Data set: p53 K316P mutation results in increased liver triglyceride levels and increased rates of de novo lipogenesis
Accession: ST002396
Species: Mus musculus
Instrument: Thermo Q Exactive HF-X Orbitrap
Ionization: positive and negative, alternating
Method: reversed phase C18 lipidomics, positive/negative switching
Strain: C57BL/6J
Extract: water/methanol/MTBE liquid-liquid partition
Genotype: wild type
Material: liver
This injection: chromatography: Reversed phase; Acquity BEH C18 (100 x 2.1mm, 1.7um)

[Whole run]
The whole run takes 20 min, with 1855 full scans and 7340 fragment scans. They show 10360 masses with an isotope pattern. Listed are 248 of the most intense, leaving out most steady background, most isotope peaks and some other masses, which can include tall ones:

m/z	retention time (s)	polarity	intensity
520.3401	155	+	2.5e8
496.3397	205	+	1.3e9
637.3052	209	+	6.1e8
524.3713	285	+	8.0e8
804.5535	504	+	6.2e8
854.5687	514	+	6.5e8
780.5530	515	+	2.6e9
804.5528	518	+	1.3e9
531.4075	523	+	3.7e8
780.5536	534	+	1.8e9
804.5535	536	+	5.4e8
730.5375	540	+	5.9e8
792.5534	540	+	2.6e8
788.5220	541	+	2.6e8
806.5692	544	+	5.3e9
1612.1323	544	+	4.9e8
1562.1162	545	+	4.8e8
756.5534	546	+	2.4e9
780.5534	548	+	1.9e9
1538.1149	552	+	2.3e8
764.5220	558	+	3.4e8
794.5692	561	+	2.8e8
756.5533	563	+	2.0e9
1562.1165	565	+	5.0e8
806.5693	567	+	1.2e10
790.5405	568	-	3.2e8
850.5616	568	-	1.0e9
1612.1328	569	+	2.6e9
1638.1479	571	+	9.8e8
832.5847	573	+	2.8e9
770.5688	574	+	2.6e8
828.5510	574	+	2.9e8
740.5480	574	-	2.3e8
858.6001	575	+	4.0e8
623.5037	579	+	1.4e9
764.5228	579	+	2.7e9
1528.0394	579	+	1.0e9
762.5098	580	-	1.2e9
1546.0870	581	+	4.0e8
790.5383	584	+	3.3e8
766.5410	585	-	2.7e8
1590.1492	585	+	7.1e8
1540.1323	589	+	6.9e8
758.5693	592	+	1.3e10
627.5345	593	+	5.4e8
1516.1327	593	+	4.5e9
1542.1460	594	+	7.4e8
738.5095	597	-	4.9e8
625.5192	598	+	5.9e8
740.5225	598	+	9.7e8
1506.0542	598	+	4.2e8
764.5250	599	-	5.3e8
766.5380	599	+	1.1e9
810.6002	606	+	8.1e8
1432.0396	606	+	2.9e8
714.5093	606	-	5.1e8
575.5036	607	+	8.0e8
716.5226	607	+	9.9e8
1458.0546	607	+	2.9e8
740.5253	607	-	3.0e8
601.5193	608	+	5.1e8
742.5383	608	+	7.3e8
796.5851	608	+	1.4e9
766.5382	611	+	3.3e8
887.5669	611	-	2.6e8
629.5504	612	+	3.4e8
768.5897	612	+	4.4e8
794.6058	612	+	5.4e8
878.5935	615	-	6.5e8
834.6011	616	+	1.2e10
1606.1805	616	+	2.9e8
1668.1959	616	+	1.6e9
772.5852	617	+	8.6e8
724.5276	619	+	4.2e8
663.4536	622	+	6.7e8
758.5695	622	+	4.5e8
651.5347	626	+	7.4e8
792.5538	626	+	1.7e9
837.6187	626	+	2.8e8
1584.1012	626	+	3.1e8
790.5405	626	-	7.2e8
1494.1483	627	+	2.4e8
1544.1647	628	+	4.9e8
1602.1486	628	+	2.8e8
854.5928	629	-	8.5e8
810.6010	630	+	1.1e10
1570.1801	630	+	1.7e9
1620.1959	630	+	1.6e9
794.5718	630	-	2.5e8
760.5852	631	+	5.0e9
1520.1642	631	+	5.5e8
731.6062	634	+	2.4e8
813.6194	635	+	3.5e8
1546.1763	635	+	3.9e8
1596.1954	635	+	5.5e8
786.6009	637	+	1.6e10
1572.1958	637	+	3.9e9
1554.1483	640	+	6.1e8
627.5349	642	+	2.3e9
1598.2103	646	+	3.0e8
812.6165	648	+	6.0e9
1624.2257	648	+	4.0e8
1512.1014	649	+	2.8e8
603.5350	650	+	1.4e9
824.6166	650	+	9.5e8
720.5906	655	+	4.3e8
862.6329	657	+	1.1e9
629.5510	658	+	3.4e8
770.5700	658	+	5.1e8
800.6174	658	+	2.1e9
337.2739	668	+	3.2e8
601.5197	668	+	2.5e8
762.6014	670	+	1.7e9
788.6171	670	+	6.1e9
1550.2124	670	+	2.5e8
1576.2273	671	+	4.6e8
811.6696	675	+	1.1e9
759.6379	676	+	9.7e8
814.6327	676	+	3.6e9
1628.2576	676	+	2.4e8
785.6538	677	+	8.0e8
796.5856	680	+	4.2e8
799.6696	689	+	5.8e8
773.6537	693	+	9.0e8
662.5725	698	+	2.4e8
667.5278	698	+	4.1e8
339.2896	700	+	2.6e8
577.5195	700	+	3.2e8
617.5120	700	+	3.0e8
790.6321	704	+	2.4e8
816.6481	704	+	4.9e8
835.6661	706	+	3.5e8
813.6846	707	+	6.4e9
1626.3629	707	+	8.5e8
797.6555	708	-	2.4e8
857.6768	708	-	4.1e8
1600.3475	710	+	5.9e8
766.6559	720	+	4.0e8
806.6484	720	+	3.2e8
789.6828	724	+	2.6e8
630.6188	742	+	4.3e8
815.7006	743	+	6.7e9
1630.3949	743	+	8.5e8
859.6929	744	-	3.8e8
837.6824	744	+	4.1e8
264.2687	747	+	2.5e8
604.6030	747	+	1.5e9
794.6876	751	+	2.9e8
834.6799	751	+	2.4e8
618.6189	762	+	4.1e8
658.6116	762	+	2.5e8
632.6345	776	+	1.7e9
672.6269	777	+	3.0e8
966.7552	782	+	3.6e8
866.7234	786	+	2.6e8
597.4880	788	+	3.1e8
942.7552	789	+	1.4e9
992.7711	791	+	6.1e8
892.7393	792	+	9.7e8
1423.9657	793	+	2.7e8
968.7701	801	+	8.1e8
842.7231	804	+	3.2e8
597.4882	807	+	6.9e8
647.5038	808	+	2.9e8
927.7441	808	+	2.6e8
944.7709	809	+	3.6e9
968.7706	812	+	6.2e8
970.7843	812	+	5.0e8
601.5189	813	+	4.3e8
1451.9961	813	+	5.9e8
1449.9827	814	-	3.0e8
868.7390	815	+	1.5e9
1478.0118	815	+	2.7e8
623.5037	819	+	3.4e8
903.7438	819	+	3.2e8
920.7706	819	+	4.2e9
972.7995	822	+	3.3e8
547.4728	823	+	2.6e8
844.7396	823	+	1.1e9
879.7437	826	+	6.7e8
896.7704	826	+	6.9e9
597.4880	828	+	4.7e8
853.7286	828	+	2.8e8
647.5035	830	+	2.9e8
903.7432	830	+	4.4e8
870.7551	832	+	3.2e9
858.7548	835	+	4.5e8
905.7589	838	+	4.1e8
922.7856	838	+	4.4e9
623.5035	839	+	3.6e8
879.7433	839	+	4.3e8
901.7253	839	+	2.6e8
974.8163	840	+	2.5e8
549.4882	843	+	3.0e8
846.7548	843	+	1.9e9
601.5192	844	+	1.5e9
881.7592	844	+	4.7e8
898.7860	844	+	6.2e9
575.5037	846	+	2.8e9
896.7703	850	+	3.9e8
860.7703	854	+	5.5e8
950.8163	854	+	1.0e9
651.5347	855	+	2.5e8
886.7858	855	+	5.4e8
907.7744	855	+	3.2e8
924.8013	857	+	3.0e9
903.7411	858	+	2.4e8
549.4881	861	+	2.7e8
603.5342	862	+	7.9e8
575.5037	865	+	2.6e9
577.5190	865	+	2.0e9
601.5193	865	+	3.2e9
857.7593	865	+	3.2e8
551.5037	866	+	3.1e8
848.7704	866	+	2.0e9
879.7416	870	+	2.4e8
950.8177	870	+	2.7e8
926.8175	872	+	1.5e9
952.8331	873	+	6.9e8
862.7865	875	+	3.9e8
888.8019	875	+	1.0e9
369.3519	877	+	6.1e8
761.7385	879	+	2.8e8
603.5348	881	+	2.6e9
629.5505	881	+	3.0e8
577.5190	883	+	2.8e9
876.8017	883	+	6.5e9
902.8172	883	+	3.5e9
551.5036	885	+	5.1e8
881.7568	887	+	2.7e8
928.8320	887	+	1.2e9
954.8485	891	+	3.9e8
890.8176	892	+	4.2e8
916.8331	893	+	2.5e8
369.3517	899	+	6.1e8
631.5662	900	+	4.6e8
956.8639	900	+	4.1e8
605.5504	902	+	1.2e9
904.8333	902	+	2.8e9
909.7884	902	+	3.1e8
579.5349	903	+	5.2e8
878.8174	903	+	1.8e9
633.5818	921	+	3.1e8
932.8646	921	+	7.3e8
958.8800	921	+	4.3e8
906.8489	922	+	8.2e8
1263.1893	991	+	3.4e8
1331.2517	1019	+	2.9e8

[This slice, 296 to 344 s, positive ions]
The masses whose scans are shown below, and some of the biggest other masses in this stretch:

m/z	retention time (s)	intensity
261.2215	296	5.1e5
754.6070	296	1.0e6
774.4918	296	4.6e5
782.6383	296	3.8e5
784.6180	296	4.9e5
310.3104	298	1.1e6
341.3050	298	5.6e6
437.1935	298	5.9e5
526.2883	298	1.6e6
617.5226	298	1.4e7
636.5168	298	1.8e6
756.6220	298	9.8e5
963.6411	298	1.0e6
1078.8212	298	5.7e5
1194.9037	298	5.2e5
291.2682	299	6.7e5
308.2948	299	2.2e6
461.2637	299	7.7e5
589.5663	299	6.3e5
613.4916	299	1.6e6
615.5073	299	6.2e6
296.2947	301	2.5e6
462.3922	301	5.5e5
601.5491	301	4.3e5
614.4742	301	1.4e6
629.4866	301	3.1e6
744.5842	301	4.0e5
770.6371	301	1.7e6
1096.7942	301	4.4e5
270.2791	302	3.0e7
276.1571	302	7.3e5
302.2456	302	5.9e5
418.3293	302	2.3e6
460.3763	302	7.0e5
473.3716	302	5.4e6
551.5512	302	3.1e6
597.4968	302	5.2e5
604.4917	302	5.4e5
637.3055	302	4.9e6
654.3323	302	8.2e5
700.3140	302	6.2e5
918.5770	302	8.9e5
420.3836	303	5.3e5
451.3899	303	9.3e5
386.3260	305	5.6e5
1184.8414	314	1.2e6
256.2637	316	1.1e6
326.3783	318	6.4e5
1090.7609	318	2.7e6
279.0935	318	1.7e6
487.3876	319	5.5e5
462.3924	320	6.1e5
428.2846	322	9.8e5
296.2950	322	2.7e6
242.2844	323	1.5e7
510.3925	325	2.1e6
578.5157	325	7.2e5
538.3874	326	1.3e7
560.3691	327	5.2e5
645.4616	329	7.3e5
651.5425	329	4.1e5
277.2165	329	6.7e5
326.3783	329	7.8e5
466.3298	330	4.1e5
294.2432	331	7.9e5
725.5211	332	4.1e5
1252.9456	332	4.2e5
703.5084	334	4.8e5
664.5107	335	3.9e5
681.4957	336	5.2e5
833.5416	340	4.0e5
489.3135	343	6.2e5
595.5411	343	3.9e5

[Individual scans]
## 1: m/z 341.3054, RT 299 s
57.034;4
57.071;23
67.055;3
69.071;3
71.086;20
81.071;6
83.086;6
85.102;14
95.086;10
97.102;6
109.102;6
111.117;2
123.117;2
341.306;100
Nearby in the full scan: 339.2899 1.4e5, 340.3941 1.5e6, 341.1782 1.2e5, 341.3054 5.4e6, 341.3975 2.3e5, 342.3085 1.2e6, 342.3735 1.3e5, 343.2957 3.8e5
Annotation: Ion formula C21H41O3+; adduct and structure open.
Assigned peaks: 57.034 C3H5O+ | 57.071 C4H9+ | 67.055 C5H7+ | 69.071 C5H9+ | 71.086 C5H11+ | 81.071 C6H9+ | 83.086 C6H11+ | 85.102 C6H13+ | 95.086 C7H11+ | 97.102 C7H13+ | 109.102 C8H13+ | 111.117 C8H15+ | 123.117 C9H15+ | 341.306 C21H41O3+ (precursor)

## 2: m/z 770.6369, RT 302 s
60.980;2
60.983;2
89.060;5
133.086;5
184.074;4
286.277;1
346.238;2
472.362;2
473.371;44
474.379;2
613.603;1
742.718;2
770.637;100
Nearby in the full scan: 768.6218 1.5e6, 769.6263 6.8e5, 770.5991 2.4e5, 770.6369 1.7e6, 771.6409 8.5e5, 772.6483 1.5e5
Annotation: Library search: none. No confident formula. By mass alone: 133.086 C6H13O3+, 89.060 C4H9O2+.

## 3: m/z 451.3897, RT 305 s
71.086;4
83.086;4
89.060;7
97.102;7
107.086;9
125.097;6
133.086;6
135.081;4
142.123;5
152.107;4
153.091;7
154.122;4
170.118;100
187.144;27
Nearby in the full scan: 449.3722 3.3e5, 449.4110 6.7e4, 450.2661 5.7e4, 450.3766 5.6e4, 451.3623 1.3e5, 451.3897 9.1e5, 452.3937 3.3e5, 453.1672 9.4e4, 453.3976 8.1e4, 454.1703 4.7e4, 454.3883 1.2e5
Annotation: Tentative composition C27H51N2O3+.
Assigned peaks: 97.102 C7H13+ | 107.086 C8H11+ | 125.097 C8H13O+ | 142.123 C8H16NO+ | 152.107 C9H14NO+ | 153.091 C9H13O2+ | 170.118 C9H16NO2+ | 187.144 C9H19N2O2+

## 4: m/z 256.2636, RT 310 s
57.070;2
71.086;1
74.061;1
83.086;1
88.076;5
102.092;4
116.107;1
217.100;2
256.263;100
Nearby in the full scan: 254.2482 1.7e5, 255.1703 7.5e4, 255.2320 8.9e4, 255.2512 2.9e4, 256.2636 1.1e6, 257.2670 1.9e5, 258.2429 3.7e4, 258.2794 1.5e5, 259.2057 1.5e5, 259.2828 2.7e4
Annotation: [M+H]+ of C16H33NO; probably Palmitamide, CCCCCCCCCCCCCCCC(N)=O or a near isomer.
Assigned peaks: 57.070 C4H9+ loss of C12H25NO | 71.086 C5H11+ loss of C11H23NO | 74.061 C3H8NO+ loss of C13H26 | 83.086 C6H11+ loss of C10H23NO | 88.076 C4H10NO+ loss of C12H24 | 102.092 C5H12NO+ loss of C11H22 | 116.107 C6H14NO+ loss of C10H20 | 256.263 C16H34NO+ (precursor)

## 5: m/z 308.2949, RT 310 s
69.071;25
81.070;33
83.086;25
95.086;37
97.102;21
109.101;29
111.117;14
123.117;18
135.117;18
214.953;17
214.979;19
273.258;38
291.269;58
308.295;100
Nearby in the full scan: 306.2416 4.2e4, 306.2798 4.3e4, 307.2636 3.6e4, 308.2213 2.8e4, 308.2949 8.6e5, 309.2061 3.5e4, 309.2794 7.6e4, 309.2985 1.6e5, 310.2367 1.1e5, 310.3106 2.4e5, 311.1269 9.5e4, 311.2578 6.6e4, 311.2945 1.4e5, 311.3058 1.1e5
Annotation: A weak lead: FA 20:2 amide, C20H37NO, [M+H]+.
Assigned peaks: 69.071 C5H9+ | 81.070 C6H9+ | 83.086 C6H11+ | 95.086 C7H11+ | 97.102 C7H13+ | 109.101 C8H13+ loss of C12H25NO | 111.117 C8H15+ loss of C12H23NO | 123.117 C9H15+ loss of C11H23NO | 135.117 C10H15+ loss of C10H23NO | 291.269 C20H35O+ loss of NH3 | 308.295 C20H38NO+ (precursor)

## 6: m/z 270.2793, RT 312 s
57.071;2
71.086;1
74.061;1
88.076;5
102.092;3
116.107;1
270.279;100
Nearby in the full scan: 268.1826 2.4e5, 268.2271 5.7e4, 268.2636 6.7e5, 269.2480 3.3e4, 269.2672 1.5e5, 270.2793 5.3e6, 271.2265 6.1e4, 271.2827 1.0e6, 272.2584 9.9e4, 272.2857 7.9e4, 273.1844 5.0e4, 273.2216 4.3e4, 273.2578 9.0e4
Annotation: [M+H]+ of C17H35NO; a weak lead is Heptadecanamide, CCCCCCCCCCCCCCCCC(N)=O or something close to it. Likely class: Fatty Acyls.
Assigned peaks: 57.071 C4H9+ | 71.086 C5H11+ loss of C12H25NO | 74.061 C3H8NO+ loss of C14H28 | 88.076 C4H10NO+ loss of C13H26 | 102.092 C5H12NO+ loss of C12H24 | 116.107 C6H14NO+ loss of C11H22 | 270.279 C17H36NO+ (precursor)

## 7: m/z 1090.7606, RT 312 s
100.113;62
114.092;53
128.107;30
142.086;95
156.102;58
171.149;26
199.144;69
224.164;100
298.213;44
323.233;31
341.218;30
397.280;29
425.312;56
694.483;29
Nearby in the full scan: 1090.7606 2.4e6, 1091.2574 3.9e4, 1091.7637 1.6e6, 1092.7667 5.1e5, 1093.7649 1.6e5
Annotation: Likely formula C55H99N11O11 ([M+H]+, ion C55H100N11O11+).
Assigned peaks: 100.113 C6H14N+ | 114.092 C6H12NO+ | 128.107 C7H14NO+ | 142.086 C7H12NO2+ | 156.102 C8H14NO2+ | 171.149 C9H19N2O+ | 224.164 C11H20N4O+• | 298.213 C15H28N3O3+
Structure candidates for C55H99N11O11 [M+H]+, most likely first: CCC1NC(=O)CN(C)C(=O)C(C(C)C)N(C)C(=O)C(CC(C)C)N(C)C(=O)C(CC(C)C)N(C)C(=O)C(C)NC(=O)C(C)NC(=O)C(CC(C)C)N(C)C(=O)C(C(C)C)NC(=O)C(CC(C)C)N(C)C(=O)CN(C)C1=O (17%) | something else (83%)

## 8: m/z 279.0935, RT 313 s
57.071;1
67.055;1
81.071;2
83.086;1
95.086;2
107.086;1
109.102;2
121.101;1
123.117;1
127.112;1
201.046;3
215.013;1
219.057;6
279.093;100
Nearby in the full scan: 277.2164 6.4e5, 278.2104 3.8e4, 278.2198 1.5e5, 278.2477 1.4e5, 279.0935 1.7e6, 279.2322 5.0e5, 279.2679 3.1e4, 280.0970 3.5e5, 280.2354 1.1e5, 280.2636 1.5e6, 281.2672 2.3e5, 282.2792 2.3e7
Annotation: Ion formula C18H16OP+; adduct and structure open.

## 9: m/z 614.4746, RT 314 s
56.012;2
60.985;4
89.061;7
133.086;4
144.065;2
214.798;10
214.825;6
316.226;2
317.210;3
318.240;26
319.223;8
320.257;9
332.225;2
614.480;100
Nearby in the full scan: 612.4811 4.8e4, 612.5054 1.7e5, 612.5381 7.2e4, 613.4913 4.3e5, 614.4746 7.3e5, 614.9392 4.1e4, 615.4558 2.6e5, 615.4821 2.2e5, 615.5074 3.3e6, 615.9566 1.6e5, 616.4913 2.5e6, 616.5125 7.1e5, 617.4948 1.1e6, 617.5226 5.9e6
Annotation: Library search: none. No confident formula. By mass alone: 133.086 C6H13O3+, 89.061 C4H9O2+. Possible markers: 133.086 (polyethylene glycol unit), 89.061 (polyethylene glycol unit).

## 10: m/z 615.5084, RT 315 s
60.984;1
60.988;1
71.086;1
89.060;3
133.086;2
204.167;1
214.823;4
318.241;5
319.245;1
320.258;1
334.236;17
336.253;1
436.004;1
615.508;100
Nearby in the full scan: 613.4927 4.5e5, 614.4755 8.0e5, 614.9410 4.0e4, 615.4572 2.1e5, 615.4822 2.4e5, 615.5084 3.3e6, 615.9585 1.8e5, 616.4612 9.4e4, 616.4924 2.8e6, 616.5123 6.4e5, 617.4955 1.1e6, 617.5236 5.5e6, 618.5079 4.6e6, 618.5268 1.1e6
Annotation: Tentative composition C36H68N2NaO4+.
Assigned peaks: 318.241 C18H33NNaO2+ | 320.258 C18H35NNaO2+ | 334.236 C18H33NNaO3+ | 336.253 C18H35NNaO3+ | 615.508 C36H68N2NaO4+ (precursor)
Structure candidates for C36H68N2O4 [M+Na]+, most likely first: CCCCCCCCC=CCCCCCCCC(=O)NOONC(=O)CCCCCCCC=CCCCCCCCC (in silico) (16%) | something else (84%)

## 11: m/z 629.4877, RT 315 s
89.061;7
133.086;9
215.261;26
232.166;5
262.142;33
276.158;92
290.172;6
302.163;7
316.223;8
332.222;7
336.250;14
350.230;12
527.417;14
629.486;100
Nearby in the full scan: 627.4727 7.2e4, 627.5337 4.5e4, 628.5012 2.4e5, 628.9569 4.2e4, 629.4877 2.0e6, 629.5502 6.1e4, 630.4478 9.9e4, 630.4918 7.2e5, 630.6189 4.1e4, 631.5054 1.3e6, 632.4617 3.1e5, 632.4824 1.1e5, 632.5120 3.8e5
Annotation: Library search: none. No confident formula. By mass alone: 133.086 C6H13O3+, 89.061 C4H9O2+.

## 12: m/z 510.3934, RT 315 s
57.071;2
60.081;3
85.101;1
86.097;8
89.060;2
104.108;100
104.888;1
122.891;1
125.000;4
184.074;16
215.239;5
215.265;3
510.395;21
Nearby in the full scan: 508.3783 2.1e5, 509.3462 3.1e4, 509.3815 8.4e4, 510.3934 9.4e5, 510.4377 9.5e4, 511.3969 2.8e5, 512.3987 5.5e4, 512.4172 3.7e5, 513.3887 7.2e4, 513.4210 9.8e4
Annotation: C26H56NO6P, seen as [M+H]+: LPC O-18:0.
Assigned peaks: 57.071 C4H9+ | 60.081 C3H10N+ | 85.101 C6H13+ | 86.097 C5H12N+ | 104.108 C5H14NO+ | 125.000 C2H6O4P+ | 184.074 C5H15NO4P+ | 510.395 C26H57NO6P+ (precursor)

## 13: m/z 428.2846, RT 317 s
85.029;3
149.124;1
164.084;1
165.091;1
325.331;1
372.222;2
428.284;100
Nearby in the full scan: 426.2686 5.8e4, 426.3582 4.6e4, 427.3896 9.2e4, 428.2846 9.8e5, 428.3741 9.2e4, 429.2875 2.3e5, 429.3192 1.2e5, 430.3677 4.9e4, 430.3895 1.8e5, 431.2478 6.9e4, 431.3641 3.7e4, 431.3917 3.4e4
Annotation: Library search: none. No confident formula. Neutral losses: C4H8 to 372.222. By mass alone: 85.029 C4H5O2+.

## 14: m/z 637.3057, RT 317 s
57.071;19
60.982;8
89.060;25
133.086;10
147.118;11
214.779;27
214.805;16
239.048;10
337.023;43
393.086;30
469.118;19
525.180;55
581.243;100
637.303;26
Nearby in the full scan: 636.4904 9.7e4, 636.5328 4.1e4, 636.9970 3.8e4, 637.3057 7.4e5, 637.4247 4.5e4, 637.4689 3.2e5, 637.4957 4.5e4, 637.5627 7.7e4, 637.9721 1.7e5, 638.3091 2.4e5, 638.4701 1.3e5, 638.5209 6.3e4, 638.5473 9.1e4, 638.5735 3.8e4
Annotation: [M+H]+ of C33H50O8P2; best candidate, uncertain: CC(C)(C)c1ccc(OP2(=O)OCC3(CO2)COP(=O)(Oc2ccc(C(C)(C)C)cc2C(C)(C)C)OC3)c(C(C)(C)C)c1.
Assigned peaks: 57.071 C4H9+ | 147.118 C11H15+ | 239.048 C11H12O4P+ | 469.118 C21H27O8P2+ loss of C12H24 | 525.180 C25H35O8P2+ loss of C8H16 | 581.243 C29H43O8P2+ loss of C4H8 | 637.303 C33H51O8P2+ (precursor)
Structure candidates for C33H50O8P2 [M+H]+, most likely first: CC(C)(C)c1ccc(OP2(=O)OCC3(CO2)COP(=O)(Oc2ccc(C(C)(C)C)cc2C(C)(C)C)OC3)c(C(C)(C)C)c1 (62%) | something else (38%)

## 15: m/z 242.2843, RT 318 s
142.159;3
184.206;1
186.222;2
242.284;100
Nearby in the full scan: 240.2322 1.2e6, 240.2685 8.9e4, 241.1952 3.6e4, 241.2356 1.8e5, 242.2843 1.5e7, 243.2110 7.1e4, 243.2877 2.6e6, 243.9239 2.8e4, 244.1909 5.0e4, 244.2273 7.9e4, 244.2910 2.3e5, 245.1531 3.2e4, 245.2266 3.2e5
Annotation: [M]+ of C16H36N; probably Tetrabutylammonium, CCCC[N+](CCCC)(CCCC)CCCC or a near isomer.
Assigned peaks: 142.159 C9H20N+ loss of C7H16 | 184.206 C12H26N+ loss of C4H10 | 186.222 C12H28N+ loss of C4H8 | 242.284 C16H36N+ (precursor)
Structure candidates for C16H36N [M]+, most likely first: Tetrabutylammonium, CCCC[N+](CCCC)(CCCC)CCCC (48%) | something else (52%)

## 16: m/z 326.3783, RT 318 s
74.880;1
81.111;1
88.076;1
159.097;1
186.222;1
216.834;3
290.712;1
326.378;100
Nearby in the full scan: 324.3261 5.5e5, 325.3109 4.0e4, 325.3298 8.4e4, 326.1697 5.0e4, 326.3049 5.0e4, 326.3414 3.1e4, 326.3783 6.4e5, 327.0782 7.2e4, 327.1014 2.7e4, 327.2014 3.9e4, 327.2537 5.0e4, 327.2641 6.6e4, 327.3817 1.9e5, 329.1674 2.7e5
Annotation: Tentative composition C22H48N+.

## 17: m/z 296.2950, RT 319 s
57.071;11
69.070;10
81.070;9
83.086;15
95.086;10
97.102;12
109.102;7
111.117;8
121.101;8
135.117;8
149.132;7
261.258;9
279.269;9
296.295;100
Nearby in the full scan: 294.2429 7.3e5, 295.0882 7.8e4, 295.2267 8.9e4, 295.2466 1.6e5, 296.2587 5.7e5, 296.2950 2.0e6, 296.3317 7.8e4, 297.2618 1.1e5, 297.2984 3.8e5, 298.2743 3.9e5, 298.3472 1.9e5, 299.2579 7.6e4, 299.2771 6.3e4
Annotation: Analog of FA 22:1 amide; mass difference -42.0470, -C3H6. That gives C19H37NO ([M+H]+). Reads as C3H6 fewer (shorter chain).
Assigned peaks: 57.071 C4H9+ | 69.070 C5H9+ | 81.070 C6H9+ | 83.086 C6H11+ | 95.086 C7H11+ | 97.102 C7H13+ loss of C12H25NO | 109.102 C8H13+ loss of C11H25NO | 111.117 C8H15+ loss of C11H23NO | 121.101 C9H13+ | 135.117 C10H15+ | 149.132 C11H17+ | 261.258 C19H33+ loss of H2O + NH3 | 279.269 C19H35O+ loss of NH3 | 296.295 C19H38NO+ (precursor)

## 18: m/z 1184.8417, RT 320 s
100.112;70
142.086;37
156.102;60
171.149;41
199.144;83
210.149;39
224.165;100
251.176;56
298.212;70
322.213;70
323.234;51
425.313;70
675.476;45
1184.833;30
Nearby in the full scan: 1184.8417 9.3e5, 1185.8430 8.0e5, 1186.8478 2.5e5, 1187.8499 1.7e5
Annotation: [M+H]+ of C62H109N11O11; a weak lead is CC=CCC(C)C=C1C(=O)NC(CC)C(=O)N(C)CC(=O)N(C)C(CC(C)C)C(=O)NC(C(C)C)C(=O)N(C)C(CC(C)C)C(=O)NC(C)C(=O)NC(C)C(=O)N(C)C(CC(C)C)C(=O)N(C)C(CC(C)C)C(=O)N(C)C(C(C)C)C(=O)N1C or something close to it.
Assigned peaks: 100.112 C6H14N+ | 142.086 C7H12NO2+ | 156.102 C8H14NO2+ | 171.149 C9H19N2O+ | 199.144 C10H19N2O2+ | 210.149 C12H20NO2+ | 224.165 C13H22NO2+ | 251.176 C14H23N2O2+ | 322.213 C17H28N3O3+ | 323.234 C18H31N2O3+ | 1184.833 C62H110N11O11+ (precursor)
Structure candidates, most likely first: CC=CCC(C)C=C1C(=O)NC(CC)C(=O)N(C)CC(=O)N(C)C(CC(C)C)C(=O)NC(C(C)C)C(=O)N(C)C(CC(C)C)C(=O)NC(C)C(=O)NC(C)C(=O)N(C)C(CC(C)C)C(=O)N(C)C(CC(C)C)C(=O)N(C)C(C(C)C)C(=O)N1C as [M+H]+ (21%) | CC=CCC(C)C1CC(C)C2C(=O)N(C)C1C(=O)NC(CC)C(=O)N(C)CC(=O)N(C)C(CC(C)C)C(=O)NC(C(C)C)C(=O)N(C)C(CC(C)C)C(=O)NC(C)C(=O)NC(C)C(=O)N(C)C(CC(C)C)C(=O)N(C)C(CC(C)C)C(=O)N2C as [M+H]+ (5%) | Isocyclosporin A, CC=CCC(C)C1OC(=O)C(C(C)C)N(C)C(=O)C(CC(C)C)N(C)C(=O)C(CC(C)C)N(C)C(=O)C(C)NC(=O)C(C)NC(=O)C(CC(C)C)N(C)C(=O)C(C(C)C)NC(=O)C(CC(C)C)N(C)C(=O)CN(C)C(=O)C(CC)NC(=O)C1NC as [M+H-H2O]+ (3%) | something else (71%)

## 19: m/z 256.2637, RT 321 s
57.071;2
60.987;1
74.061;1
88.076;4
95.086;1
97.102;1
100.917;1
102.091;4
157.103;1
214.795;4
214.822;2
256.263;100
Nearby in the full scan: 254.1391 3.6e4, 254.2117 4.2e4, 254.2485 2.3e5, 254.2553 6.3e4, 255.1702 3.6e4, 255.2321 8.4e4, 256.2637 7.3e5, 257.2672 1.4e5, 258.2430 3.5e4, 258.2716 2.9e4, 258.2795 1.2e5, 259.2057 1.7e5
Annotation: [M+H]+ of C16H33NO; a weak lead is Palmitamide, CCCCCCCCCCCCCCCC(N)=O or something close to it.
Assigned peaks: 57.071 C4H9+ loss of C12H25NO | 74.061 C3H8NO+ loss of C13H26 | 88.076 C4H10NO+ loss of C12H24 | 95.086 C7H11+ | 97.102 C7H13+ loss of C9H21NO | 102.091 C5H12NO+ loss of C11H22 | 256.263 C16H34NO+ (precursor)

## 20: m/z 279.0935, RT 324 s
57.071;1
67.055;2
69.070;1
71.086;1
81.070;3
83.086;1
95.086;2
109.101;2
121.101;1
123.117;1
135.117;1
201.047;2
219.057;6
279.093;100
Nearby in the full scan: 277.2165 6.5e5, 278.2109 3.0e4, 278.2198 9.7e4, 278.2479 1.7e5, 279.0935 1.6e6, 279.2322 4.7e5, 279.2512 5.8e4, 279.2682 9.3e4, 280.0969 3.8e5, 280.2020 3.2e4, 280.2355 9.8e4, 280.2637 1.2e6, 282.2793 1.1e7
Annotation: Ion formula C18H16OP+; adduct and structure open.

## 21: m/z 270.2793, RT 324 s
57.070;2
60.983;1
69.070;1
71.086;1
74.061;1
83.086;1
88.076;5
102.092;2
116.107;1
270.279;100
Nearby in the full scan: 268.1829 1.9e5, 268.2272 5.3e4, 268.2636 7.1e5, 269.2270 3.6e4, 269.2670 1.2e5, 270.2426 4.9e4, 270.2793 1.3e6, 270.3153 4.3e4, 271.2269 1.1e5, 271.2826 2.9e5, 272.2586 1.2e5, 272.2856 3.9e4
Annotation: [M+H]+ of C17H35NO; a weak lead is Heptadecanamide, CCCCCCCCCCCCCCCCC(N)=O or something close to it.
Assigned peaks: 57.070 C4H9+ | 69.070 C5H9+ | 71.086 C5H11+ loss of C12H25NO | 74.061 C3H8NO+ loss of C14H28 | 83.086 C6H11+ loss of C11H25NO | 88.076 C4H10NO+ loss of C13H26 | 102.092 C5H12NO+ loss of C12H24 | 116.107 C6H14NO+ loss of C11H22 | 270.279 C17H36NO+ (precursor)

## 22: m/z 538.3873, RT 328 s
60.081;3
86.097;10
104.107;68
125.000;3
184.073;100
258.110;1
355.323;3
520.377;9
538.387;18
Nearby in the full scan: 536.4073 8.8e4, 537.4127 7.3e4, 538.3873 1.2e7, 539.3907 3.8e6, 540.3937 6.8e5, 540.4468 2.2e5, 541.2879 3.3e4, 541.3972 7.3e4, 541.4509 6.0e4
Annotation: Level 3: LPC 19:0 | C27H56NO7P | [M+H]+.
Assigned peaks: 86.097 C5H12N+ | 104.107 C5H14NO+ | 184.073 C5H15NO4P+ | 520.377 C27H55NO6P+ loss of H2O | 538.387 C27H57NO7P+ (precursor)

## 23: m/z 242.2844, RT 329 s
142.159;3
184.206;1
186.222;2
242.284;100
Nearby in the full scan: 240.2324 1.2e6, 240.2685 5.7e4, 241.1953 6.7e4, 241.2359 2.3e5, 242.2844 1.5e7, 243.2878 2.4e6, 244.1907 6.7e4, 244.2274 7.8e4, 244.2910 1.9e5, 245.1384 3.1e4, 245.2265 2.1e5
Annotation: [M]+ of C16H36N; probably Tetrabutylammonium, CCCC[N+](CCCC)(CCCC)CCCC or a near isomer.
Assigned peaks: 142.159 C9H20N+ loss of C7H16 | 184.206 C12H26N+ loss of C4H10 | 186.222 C12H28N+ loss of C4H8 | 242.284 C16H36N+ (precursor)
Structure candidates for C16H36N [M]+, most likely first: Tetrabutylammonium, CCCC[N+](CCCC)(CCCC)CCCC (48%) | something else (52%)

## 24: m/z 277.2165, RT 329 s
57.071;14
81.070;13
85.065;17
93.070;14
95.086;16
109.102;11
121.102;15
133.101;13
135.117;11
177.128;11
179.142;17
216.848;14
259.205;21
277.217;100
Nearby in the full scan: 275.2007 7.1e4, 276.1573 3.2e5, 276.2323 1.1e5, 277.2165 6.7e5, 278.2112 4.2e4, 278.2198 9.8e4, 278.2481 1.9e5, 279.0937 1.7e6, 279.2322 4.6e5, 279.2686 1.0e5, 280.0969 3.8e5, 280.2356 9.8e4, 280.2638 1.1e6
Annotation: Ion formula C18H29O2+; adduct and structure open.
Assigned peaks: 57.071 C4H9+ | 81.070 C6H9+ loss of C12H20O2 | 85.065 C5H9O+ loss of C13H20O | 93.070 C7H9+ loss of C11H20O2 | 95.086 C7H11+ loss of C11H18O2 | 109.102 C8H13+ loss of C10H16O2 | 121.102 C9H13+ loss of C9H16O2 | 133.101 C10H13+ loss of C8H16O2 | 135.117 C10H15+ loss of C8H14O2 | 177.128 C12H17O+ loss of C6H12O | 277.217 C18H29O2+ (precursor)

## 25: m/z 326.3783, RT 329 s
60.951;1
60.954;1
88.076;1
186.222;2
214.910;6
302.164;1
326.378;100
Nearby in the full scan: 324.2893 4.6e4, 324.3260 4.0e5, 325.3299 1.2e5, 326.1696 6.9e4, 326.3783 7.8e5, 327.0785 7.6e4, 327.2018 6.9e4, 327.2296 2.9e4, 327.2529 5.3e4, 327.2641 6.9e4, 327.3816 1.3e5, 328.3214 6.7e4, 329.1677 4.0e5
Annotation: Tentative composition C22H48N+.

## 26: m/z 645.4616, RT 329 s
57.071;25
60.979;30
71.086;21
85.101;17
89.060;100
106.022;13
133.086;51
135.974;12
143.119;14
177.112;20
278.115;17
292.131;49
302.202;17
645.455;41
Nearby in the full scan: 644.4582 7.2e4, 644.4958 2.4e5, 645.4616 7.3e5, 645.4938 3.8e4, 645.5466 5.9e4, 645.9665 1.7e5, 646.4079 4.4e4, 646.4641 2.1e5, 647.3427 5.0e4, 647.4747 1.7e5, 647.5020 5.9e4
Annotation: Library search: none. No confident formula. By mass alone: 133.086 C6H13O3+, 89.060 C4H9O2+, 85.101 C6H13+, 71.086 C5H11+, 57.071 C4H9+. Possible markers: 133.086 (polyethylene glycol unit), 89.060 (polyethylene glycol unit).

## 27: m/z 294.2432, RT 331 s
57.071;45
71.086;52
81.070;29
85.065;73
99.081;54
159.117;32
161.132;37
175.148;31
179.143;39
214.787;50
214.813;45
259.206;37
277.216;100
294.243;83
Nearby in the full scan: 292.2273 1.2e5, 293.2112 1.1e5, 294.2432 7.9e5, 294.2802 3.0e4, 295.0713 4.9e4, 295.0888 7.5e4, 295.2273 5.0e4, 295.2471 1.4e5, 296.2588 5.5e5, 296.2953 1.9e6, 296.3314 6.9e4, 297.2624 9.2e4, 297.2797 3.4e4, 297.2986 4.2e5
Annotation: Ion formula C18H32NO2+; adduct and structure open.
Assigned peaks: 57.071 C4H9+ | 71.086 C5H11+ | 81.070 C6H9+ | 85.065 C5H9O+ | 99.081 C6H11O+ loss of C12H21NO | 159.117 C12H15+ | 175.148 C13H19+ loss of C5H13NO2 | 179.143 C12H19O+ loss of C6H13NO | 277.216 C18H29O2+ loss of NH3 | 294.243 C18H32NO2+ (precursor)

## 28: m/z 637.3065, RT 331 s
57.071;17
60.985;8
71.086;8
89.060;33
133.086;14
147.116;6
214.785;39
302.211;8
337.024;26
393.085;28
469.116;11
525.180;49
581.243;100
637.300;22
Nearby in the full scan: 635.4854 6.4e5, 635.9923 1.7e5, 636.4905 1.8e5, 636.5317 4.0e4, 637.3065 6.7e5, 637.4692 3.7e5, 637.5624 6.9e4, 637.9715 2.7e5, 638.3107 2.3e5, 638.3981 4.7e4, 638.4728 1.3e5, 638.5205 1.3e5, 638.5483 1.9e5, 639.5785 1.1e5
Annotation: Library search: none. No confident formula. By mass alone: 89.060 C4H9O2+, 71.086 C5H11+, 57.071 C4H9+. Possible markers: 89.060 (polyethylene glycol unit). The spectrum may be mixed.

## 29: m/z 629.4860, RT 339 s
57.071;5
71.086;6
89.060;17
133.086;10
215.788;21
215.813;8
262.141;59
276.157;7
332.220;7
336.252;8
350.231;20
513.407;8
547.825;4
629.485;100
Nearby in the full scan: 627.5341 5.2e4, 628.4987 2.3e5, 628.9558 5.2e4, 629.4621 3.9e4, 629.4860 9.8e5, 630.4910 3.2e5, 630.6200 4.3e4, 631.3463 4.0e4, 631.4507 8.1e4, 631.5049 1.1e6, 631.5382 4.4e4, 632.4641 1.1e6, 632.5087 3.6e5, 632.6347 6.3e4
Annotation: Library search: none. No confident formula. By mass alone: 133.086 C6H13O3+, 89.060 C4H9O2+, 71.086 C5H11+, 57.071 C4H9+. Possible markers: 133.086 (polyethylene glycol unit), 89.060 (polyethylene glycol unit).

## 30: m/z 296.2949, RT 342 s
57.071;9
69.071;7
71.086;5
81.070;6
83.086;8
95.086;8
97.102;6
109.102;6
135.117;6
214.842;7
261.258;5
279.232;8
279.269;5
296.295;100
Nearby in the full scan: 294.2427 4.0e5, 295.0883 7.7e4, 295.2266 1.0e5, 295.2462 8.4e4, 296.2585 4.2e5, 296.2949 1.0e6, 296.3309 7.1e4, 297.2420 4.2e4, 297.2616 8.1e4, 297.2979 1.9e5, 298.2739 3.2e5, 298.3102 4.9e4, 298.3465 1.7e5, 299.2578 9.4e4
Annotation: A weak lead: FA 19:1 amide, C19H37NO, [M+H]+.
Assigned peaks: 57.071 C4H9+ | 69.071 C5H9+ | 71.086 C5H11+ | 81.070 C6H9+ | 83.086 C6H11+ | 95.086 C7H11+ | 97.102 C7H13+ loss of C12H25NO | 109.102 C8H13+ loss of C11H25NO | 135.117 C10H15+ | 261.258 C19H33+ loss of H2O + NH3 | 279.269 C19H35O+ loss of NH3 | 296.295 C19H38NO+ (precursor)

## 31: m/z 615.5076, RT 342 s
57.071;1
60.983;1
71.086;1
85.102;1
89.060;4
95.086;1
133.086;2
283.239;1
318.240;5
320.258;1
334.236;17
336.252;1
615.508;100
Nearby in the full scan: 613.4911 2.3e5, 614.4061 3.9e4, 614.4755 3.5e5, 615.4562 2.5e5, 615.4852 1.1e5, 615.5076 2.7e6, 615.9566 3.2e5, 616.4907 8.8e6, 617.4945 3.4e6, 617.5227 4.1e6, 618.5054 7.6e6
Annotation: Tentative composition C36H68N2NaO4+.
Assigned peaks: 85.102 C6H13+ | 95.086 C7H11+ | 320.258 C18H35NNaO2+ | 334.236 C18H33NNaO3+ | 336.252 C18H35NNaO3+ | 615.508 C36H68N2NaO4+ (precursor)
Structure candidates for C36H68N2O4 [M+Na]+, most likely first: CCCCCCCCC=CCCCCCCCC(=O)NOONC(=O)CCCCCCCC=CCCCCCCCC (in silico) (16%) | something else (84%)

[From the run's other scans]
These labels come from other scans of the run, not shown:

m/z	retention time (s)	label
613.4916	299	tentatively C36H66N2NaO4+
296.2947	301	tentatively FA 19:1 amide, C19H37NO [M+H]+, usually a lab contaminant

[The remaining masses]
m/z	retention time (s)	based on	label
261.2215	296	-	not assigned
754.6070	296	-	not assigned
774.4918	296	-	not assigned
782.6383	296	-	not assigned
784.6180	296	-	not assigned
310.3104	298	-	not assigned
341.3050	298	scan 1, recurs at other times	C21H41O3+ (perhaps background, or a peak's tail)
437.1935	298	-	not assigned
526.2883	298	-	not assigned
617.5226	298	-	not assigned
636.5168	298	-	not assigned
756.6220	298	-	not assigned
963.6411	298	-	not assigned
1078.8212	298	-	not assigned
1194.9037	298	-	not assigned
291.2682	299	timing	probably [M+H-NH3]+ of the molecule that gives 308.2948 (tentatively FA 20:2 amide)
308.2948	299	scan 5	tentatively FA 20:2 amide, C20H37NO [M+H]+
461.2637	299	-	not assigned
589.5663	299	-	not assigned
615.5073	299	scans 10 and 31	tentatively C36H68N2NaO4+
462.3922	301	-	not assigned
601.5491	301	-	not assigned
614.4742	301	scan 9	not assigned
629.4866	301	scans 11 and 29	not assigned
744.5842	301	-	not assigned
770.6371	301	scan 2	not assigned
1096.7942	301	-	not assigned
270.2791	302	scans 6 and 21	tentatively Heptadecanamide or an isomer, C17H35NO [M+H]+, usually a lab contaminant
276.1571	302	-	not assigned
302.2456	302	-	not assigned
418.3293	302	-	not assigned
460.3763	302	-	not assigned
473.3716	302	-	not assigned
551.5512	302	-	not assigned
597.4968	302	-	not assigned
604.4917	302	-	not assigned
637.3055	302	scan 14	tentatively CC(C)(C)c1ccc(OP2(=O)OCC3(CO2)COP(=O)(Oc2ccc(C(C)(C)C)cc2C(C)(C)C)OC3)c(C(C)(C)C)c1, C33H50O8P2 [M+H]+, usually a lab contaminant
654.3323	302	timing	probably [M+NH4]+ of the molecule that gives 637.3055 (C33H50O8P2), usually a lab contaminant
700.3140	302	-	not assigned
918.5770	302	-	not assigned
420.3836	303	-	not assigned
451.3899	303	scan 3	tentatively C27H51N2O3+
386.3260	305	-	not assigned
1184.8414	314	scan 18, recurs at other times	tentatively CC=CCC(C)C=C1C(=O)NC(CC)C(=O)N(C)CC(=O)N(C)C(CC(C)C)C(=O)NC(C(C)C)C(=O)N(C)C(CC(C)C)C(=O)NC(C)C(=O)NC(C)C(=O)N(C)C(CC(C)C)C(=O)N(C)C(CC(C)C)C(=O)N(C)C(C(C)C)C(=O)N1C or an isomer, C62H109N11O11 [M+H]+ (perhaps background, or a peak's tail)
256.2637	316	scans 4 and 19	likely Palmitamide or an isomer, C16H33NO [M+H]+, usually a lab contaminant
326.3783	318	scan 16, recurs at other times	tentatively C22H48N+ (perhaps background, or a peak's tail)
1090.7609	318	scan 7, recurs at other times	probably C55H99N11O11 [M+H]+ (perhaps background, or a peak's tail)
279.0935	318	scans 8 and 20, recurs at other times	probably C18H16OP+ (perhaps background, or a peak's tail)
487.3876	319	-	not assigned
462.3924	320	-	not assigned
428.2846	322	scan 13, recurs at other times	not assigned (perhaps background, or a peak's tail)
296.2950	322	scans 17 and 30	tentatively FA 19:1 amide, C19H37NO [M+H]+, usually a lab contaminant
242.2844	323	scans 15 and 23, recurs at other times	likely Tetrabutylammonium or an isomer, C16H36N [M]+, usually a lab contaminant (perhaps background, or a peak's tail)
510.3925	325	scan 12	putatively LPC O-18:0, C26H56NO6P [M+H]+
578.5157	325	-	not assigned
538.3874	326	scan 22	LPC 19:0, C27H56NO7P [M+H]+
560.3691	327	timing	probably [M+Na]+ of the molecule that gives 538.3874 (LPC 19:0)
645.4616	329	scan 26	not assigned
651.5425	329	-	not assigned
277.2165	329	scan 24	C18H29O2+
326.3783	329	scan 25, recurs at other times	tentatively C22H48N+ (perhaps background, or a peak's tail)
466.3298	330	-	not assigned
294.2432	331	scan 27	C18H32NO2+
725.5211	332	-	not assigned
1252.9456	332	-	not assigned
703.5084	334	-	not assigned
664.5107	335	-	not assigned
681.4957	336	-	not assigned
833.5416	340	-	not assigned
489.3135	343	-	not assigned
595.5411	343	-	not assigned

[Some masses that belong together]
- At 299 s, 2 masses probably come from one molecule, tentatively FA 20:2 amide (C20H37NO): 308.2948 [M+H]+ and 291.2682 [M+H-NH3]+.
- At 302 s, 2 masses probably come from one molecule, tentatively CC(C)(C)c1ccc(OP2(=O)OCC3(CO2)COP(=O)(Oc2ccc(C(C)(C)C)cc2C(C)(C)C)OC3)c(C(C)(C)C)c1 (C33H50O8P2), usually a lab contaminant: 637.3055 [M+H]+ and 654.3323 [M+NH4]+.
- At 326 s, 2 masses probably come from one molecule, LPC 19:0 (C27H56NO7P): 538.3874 [M+H]+ and 560.3691 [M+Na]+.